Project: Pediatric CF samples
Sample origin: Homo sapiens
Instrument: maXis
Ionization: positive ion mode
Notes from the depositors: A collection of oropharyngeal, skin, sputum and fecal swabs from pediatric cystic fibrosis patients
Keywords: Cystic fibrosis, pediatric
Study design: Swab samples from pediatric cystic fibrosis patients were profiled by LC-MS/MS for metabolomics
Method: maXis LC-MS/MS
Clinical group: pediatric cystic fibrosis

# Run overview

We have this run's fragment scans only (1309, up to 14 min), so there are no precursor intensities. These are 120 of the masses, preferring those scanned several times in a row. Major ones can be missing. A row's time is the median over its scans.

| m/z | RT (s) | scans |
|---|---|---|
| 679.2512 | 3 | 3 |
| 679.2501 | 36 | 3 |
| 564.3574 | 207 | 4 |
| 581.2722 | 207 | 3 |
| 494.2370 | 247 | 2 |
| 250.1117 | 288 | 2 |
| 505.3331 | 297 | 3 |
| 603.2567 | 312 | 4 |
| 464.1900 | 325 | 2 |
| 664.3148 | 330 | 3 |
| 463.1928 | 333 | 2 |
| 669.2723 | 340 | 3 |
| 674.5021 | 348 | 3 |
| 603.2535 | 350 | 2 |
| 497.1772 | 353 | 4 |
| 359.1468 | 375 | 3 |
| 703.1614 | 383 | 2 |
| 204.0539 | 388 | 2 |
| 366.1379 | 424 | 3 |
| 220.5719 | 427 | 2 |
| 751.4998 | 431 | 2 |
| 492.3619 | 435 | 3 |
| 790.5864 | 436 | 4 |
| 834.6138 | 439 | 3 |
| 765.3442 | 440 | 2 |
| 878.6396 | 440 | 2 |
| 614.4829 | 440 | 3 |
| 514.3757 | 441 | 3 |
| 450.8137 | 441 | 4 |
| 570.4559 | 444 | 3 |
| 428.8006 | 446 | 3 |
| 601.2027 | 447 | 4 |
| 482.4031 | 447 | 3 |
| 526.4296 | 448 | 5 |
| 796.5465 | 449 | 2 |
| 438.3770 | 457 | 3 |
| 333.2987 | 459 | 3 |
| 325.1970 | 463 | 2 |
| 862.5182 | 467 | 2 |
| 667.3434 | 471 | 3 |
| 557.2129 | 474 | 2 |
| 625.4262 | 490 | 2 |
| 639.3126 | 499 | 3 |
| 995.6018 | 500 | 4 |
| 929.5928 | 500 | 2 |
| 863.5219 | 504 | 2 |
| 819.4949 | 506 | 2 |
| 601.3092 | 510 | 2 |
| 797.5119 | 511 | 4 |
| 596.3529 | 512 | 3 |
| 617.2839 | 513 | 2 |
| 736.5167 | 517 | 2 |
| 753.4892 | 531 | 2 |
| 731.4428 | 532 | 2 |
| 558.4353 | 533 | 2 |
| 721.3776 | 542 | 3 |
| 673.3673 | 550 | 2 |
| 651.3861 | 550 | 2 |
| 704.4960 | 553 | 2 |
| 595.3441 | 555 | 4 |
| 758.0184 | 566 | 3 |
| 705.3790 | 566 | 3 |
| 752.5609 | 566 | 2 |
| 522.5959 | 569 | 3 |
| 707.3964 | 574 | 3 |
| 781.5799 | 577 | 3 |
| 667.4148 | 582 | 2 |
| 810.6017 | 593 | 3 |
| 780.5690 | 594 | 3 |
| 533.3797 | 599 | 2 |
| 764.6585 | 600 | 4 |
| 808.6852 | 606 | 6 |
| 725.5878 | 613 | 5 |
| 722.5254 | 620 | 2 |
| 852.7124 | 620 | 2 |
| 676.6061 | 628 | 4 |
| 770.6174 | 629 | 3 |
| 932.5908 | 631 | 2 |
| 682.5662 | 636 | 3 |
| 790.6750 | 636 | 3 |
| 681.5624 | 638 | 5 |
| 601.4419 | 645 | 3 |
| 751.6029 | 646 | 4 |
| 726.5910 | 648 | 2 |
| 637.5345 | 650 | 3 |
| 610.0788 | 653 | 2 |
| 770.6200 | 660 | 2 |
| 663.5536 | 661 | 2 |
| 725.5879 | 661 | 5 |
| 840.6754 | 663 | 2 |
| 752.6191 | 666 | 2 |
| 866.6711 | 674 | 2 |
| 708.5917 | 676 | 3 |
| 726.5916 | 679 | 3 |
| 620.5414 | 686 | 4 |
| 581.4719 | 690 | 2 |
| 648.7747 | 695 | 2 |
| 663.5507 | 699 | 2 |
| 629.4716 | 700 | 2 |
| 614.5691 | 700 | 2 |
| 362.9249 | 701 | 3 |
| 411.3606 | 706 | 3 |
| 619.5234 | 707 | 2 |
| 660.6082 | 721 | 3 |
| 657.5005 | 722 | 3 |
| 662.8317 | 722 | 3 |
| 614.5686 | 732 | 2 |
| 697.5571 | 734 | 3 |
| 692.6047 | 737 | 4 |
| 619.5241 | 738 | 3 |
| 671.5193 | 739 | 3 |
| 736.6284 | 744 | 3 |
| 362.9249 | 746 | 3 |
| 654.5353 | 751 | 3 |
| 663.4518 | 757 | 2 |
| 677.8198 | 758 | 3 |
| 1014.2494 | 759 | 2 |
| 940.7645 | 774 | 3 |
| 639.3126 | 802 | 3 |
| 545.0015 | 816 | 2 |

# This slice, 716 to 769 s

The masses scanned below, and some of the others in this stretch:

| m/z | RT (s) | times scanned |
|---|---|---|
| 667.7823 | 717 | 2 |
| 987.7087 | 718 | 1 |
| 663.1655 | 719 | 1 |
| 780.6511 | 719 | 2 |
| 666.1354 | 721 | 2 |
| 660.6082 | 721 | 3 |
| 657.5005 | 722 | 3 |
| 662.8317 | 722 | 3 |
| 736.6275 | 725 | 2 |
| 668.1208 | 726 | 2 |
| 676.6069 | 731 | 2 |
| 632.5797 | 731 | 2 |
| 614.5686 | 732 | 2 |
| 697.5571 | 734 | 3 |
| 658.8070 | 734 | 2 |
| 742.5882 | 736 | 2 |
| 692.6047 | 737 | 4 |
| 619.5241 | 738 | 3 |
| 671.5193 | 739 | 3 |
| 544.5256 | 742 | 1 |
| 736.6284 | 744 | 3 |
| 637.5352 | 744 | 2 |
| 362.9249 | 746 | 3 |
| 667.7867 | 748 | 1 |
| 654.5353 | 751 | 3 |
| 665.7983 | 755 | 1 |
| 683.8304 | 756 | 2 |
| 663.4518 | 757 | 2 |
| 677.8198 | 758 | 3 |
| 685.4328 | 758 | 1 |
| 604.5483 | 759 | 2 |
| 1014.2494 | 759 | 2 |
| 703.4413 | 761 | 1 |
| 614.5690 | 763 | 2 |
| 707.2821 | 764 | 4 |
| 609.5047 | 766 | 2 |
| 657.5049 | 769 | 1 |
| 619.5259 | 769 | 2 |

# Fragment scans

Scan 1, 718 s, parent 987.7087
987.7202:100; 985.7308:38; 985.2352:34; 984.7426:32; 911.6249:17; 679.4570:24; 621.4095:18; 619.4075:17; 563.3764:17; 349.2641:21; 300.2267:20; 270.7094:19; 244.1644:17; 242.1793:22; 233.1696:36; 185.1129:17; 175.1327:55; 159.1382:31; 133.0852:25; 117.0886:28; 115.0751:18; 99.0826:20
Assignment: Low-mass fragments fit 159.1382 C9H19O2+, 115.0751 C6H11O2+. No confident formula. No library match.

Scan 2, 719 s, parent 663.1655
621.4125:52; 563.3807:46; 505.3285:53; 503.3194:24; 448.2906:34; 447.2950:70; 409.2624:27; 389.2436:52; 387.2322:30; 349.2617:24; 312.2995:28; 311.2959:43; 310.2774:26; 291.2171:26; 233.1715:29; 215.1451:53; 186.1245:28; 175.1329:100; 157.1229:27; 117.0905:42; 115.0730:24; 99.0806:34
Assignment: Low-mass fragments fit 99.0806 C6H11O+. No confident formula. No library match.

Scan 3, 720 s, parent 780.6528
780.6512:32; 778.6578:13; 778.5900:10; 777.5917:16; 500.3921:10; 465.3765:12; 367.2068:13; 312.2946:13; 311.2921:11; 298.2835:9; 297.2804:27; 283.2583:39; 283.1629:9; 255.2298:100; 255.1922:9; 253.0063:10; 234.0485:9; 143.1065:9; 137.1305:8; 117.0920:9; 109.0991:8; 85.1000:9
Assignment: Low-mass fragments fit 143.1065 C8H15O2+. No confident formula. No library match.

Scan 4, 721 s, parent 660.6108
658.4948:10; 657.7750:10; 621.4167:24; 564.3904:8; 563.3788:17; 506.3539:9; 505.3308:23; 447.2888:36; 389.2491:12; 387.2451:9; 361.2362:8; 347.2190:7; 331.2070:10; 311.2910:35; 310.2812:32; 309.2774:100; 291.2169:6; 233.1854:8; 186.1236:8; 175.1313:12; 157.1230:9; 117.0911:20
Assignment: Low-mass fragments fit 117.0911 C6H13O2+. No confident formula. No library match.

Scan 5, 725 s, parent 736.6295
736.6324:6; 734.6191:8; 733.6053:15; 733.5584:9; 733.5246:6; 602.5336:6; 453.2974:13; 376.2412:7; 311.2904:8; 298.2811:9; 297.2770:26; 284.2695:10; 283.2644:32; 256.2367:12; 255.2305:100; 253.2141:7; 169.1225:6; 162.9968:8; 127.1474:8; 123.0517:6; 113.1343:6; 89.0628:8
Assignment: Low-mass fragments fit 169.1225 C10H17O2+, 127.1474 C9H19+. No confident formula. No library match.

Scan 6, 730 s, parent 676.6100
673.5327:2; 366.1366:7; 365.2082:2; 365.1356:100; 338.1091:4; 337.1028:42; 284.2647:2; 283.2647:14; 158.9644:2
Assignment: Tentative composition C39H82NO7+.

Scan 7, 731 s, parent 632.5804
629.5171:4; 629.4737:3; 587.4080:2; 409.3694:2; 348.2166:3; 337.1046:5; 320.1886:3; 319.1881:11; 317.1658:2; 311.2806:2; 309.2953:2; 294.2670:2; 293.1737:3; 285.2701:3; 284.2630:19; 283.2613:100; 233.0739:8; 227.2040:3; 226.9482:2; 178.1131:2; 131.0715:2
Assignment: Tentatively CCCCCCCCCCCCCCCC(=O)OCCOCCOCCOCCOCCCCCCCCCCCCC or a related isomer (C37H74O6, [M+NH4]+).
Assigned peaks:
- m/z 283.2613 C18H35O2+
Chance of each structure for C37H74O6 [M+NH4]+:
- CCCCCCCCCCCCCCCC(=O)OCCOCCOCCOCCOCCCCCCCCCCCCC 0.39
- none of these 0.61

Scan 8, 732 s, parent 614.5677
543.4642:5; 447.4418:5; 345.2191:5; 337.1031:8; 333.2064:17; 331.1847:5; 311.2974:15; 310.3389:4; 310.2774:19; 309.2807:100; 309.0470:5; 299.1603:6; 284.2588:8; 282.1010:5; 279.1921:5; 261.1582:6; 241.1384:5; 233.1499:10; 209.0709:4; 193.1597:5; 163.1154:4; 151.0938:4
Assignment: Tentative composition C37H76NO5+. This scan alone may not settle the call.

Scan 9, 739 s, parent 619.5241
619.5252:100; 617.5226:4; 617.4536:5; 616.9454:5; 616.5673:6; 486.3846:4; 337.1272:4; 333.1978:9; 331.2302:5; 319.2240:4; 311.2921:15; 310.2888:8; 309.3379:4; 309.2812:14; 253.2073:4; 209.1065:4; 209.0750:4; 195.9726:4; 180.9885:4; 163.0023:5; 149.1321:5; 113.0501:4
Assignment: Tentative composition C39H71O5+. This scan alone may not settle the call.

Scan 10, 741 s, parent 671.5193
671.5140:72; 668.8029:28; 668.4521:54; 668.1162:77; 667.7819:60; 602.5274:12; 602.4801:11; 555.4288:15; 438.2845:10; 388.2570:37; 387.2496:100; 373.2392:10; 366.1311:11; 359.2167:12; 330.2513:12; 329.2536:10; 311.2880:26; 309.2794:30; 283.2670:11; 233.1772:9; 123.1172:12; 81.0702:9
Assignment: Low-mass fragments fit 123.1172 C9H15+, 81.0702 C6H9+. No confident formula. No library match.

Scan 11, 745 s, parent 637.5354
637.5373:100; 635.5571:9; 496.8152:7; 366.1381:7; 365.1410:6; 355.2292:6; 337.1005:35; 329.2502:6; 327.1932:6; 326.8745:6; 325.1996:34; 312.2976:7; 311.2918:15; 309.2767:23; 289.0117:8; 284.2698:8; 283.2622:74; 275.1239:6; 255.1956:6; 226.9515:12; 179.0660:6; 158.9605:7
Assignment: Tentative composition C39H73O6+. This scan alone may not settle the call.
Assigned peaks:
- m/z 255.1956 C15H27O3+
- m/z 283.2622 C18H35O2+
- m/z 309.2767 C20H37O2+
- m/z 325.1996 C18H29O5+
- m/z 637.5373 precursor

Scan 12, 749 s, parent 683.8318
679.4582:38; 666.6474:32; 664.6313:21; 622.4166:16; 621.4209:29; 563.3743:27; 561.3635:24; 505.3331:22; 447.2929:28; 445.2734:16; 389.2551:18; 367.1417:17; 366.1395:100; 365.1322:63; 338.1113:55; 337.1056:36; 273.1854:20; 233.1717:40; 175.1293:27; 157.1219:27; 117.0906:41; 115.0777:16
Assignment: Low-mass fragments fit 157.1219 C9H17O2+, 117.0906 C6H13O2+. No confident formula. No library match.

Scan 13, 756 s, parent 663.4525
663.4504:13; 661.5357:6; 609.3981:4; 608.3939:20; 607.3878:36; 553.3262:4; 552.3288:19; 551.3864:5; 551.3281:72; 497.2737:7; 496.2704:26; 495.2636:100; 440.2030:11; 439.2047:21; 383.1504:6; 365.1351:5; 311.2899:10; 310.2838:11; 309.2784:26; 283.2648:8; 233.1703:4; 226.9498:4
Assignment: Likely Tris(2,4-di-tert-butylphenyl)phosphate, CC(C)(C)c1ccc(OP(=O)(Oc2ccc(C(C)(C)C)cc2C(C)(C)C)Oc2ccc(C(C)(C)C)cc2C(C)(C)C)c(C(C)(C)C)c1 or a close isomer (C42H63O4P, [M+H]+).
Assigned peaks:
- m/z 495.2636 C30H40O4P+
- m/z 496.2704 C30H41O4P+•
- m/z 551.3281 C34H48O4P+
- m/z 607.3878 C38H56O4P+
- m/z 608.3939 C38H57O4P+•
- m/z 663.4504 precursor
Chance of each structure for C42H63O4P [M+H]+:
- Tris(2,4-di-tert-butylphenyl)phosphate, CC(C)(C)c1ccc(OP(=O)(Oc2ccc(C(C)(C)C)cc2C(C)(C)C)Oc2ccc(C(C)(C)C)cc2C(C)(C)C)c(C(C)(C)C)c1 0.43
- tris(2,6-ditert-butylphenyl) phosphate, CC(C)(C)c1cccc(C(C)(C)C)c1OP(=O)(Oc1c(C(C)(C)C)cccc1C(C)(C)C)Oc1c(C(C)(C)C)cccc1C(C)(C)C 0.04
- none of these 0.53

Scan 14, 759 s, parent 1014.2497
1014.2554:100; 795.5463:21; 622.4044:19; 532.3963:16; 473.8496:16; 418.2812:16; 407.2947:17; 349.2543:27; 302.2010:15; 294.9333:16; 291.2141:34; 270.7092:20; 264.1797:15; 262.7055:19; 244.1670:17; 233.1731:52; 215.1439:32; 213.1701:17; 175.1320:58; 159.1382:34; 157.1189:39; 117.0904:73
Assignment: Low-mass fragments fit 159.1382 C9H19O2+. No confident formula. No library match.

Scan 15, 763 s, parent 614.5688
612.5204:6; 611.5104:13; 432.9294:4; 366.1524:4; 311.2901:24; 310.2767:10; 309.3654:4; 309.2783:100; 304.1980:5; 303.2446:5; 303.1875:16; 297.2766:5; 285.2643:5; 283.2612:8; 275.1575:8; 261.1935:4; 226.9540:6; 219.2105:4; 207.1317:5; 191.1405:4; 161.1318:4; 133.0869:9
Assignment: Tentative composition C37H76NO5+.
Assigned peaks:
- m/z 161.1318 C12H17+
- m/z 283.2612 C18H35O2+
- m/z 297.2766 C19H37O2+
- m/z 309.2783 C20H37O2+

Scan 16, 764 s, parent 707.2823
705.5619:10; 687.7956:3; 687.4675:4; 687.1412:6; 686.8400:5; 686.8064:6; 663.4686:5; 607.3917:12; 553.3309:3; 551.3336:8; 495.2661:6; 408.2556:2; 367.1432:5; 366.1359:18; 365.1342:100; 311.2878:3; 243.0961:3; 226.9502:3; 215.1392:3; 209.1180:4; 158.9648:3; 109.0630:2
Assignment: Tentative composition C40H44NaO10+. This scan alone may not settle the call.
Assigned peaks:
- m/z 365.1342 C20H22NaO5+

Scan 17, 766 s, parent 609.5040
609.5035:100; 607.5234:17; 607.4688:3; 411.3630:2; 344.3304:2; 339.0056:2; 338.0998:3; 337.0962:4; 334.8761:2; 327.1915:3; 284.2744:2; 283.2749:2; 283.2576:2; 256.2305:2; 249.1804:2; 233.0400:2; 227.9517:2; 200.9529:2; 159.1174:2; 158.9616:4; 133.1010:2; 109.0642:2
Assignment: Tentative composition C37H69O6+. This scan alone may not settle the call.

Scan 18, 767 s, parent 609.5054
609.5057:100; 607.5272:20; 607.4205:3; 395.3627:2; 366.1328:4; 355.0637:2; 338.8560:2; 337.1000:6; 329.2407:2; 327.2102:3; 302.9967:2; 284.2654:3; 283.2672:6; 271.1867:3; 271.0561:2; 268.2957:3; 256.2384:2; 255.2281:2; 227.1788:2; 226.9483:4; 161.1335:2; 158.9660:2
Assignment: Tentative composition C37H69O6+. This scan alone may not settle the call.

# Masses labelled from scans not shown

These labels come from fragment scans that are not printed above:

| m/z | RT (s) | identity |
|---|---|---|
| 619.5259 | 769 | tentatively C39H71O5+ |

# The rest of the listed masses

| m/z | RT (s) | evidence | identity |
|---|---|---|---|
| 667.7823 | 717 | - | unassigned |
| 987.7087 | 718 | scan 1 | unassigned |
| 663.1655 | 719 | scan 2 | unassigned |
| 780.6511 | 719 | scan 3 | unassigned |
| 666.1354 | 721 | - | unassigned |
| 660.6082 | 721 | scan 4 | unassigned |
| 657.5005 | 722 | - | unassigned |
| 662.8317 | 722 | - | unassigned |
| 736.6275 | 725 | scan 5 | unassigned |
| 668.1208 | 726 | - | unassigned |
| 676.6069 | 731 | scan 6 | tentatively C39H82NO7+ |
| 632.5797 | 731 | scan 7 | tentatively CCCCCCCCCCCCCCCC(=O)OCCOCCOCCOCCOCCCCCCCCCCCCC or an isomer, C37H74O6 [M+NH4]+, usually a lab contaminant |
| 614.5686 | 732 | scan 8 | tentatively C37H76NO5+ |
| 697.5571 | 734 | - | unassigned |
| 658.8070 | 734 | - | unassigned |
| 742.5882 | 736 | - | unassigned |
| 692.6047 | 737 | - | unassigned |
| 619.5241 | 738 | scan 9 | tentatively C39H71O5+ |
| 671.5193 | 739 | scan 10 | unassigned |
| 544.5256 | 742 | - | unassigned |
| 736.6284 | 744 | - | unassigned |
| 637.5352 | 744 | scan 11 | tentatively C39H73O6+ |
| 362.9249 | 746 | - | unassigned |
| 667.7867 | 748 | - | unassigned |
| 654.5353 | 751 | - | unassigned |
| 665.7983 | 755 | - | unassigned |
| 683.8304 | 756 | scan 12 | unassigned |
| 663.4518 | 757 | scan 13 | likely Tris(2,4-di-tert-butylphenyl)phosphate or an isomer, C42H63O4P [M+H]+, usually a lab contaminant |
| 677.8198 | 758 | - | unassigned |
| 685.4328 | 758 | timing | probably [M+Na]+ of the molecule that gives 663.4518 (likely Tris(2,4-di-tert-butylphenyl)phosphate or an isomer), usually a lab contaminant |
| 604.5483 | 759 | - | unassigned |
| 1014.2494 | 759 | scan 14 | unassigned |
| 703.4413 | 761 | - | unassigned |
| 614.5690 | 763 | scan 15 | tentatively C37H76NO5+ |
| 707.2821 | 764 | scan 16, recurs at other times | tentatively C40H44NaO10+ (perhaps background, or a peak's tail) |
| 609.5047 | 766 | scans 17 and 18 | tentatively C37H69O6+ |
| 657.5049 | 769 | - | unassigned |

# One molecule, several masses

- At 757 s, 2 masses probably come from one molecule, likely Tris(2,4-di-tert-butylphenyl)phosphate or an isomer (C42H63O4P), usually a lab contaminant: 663.4518 [M+H]+ and 685.4328 [M+Na]+.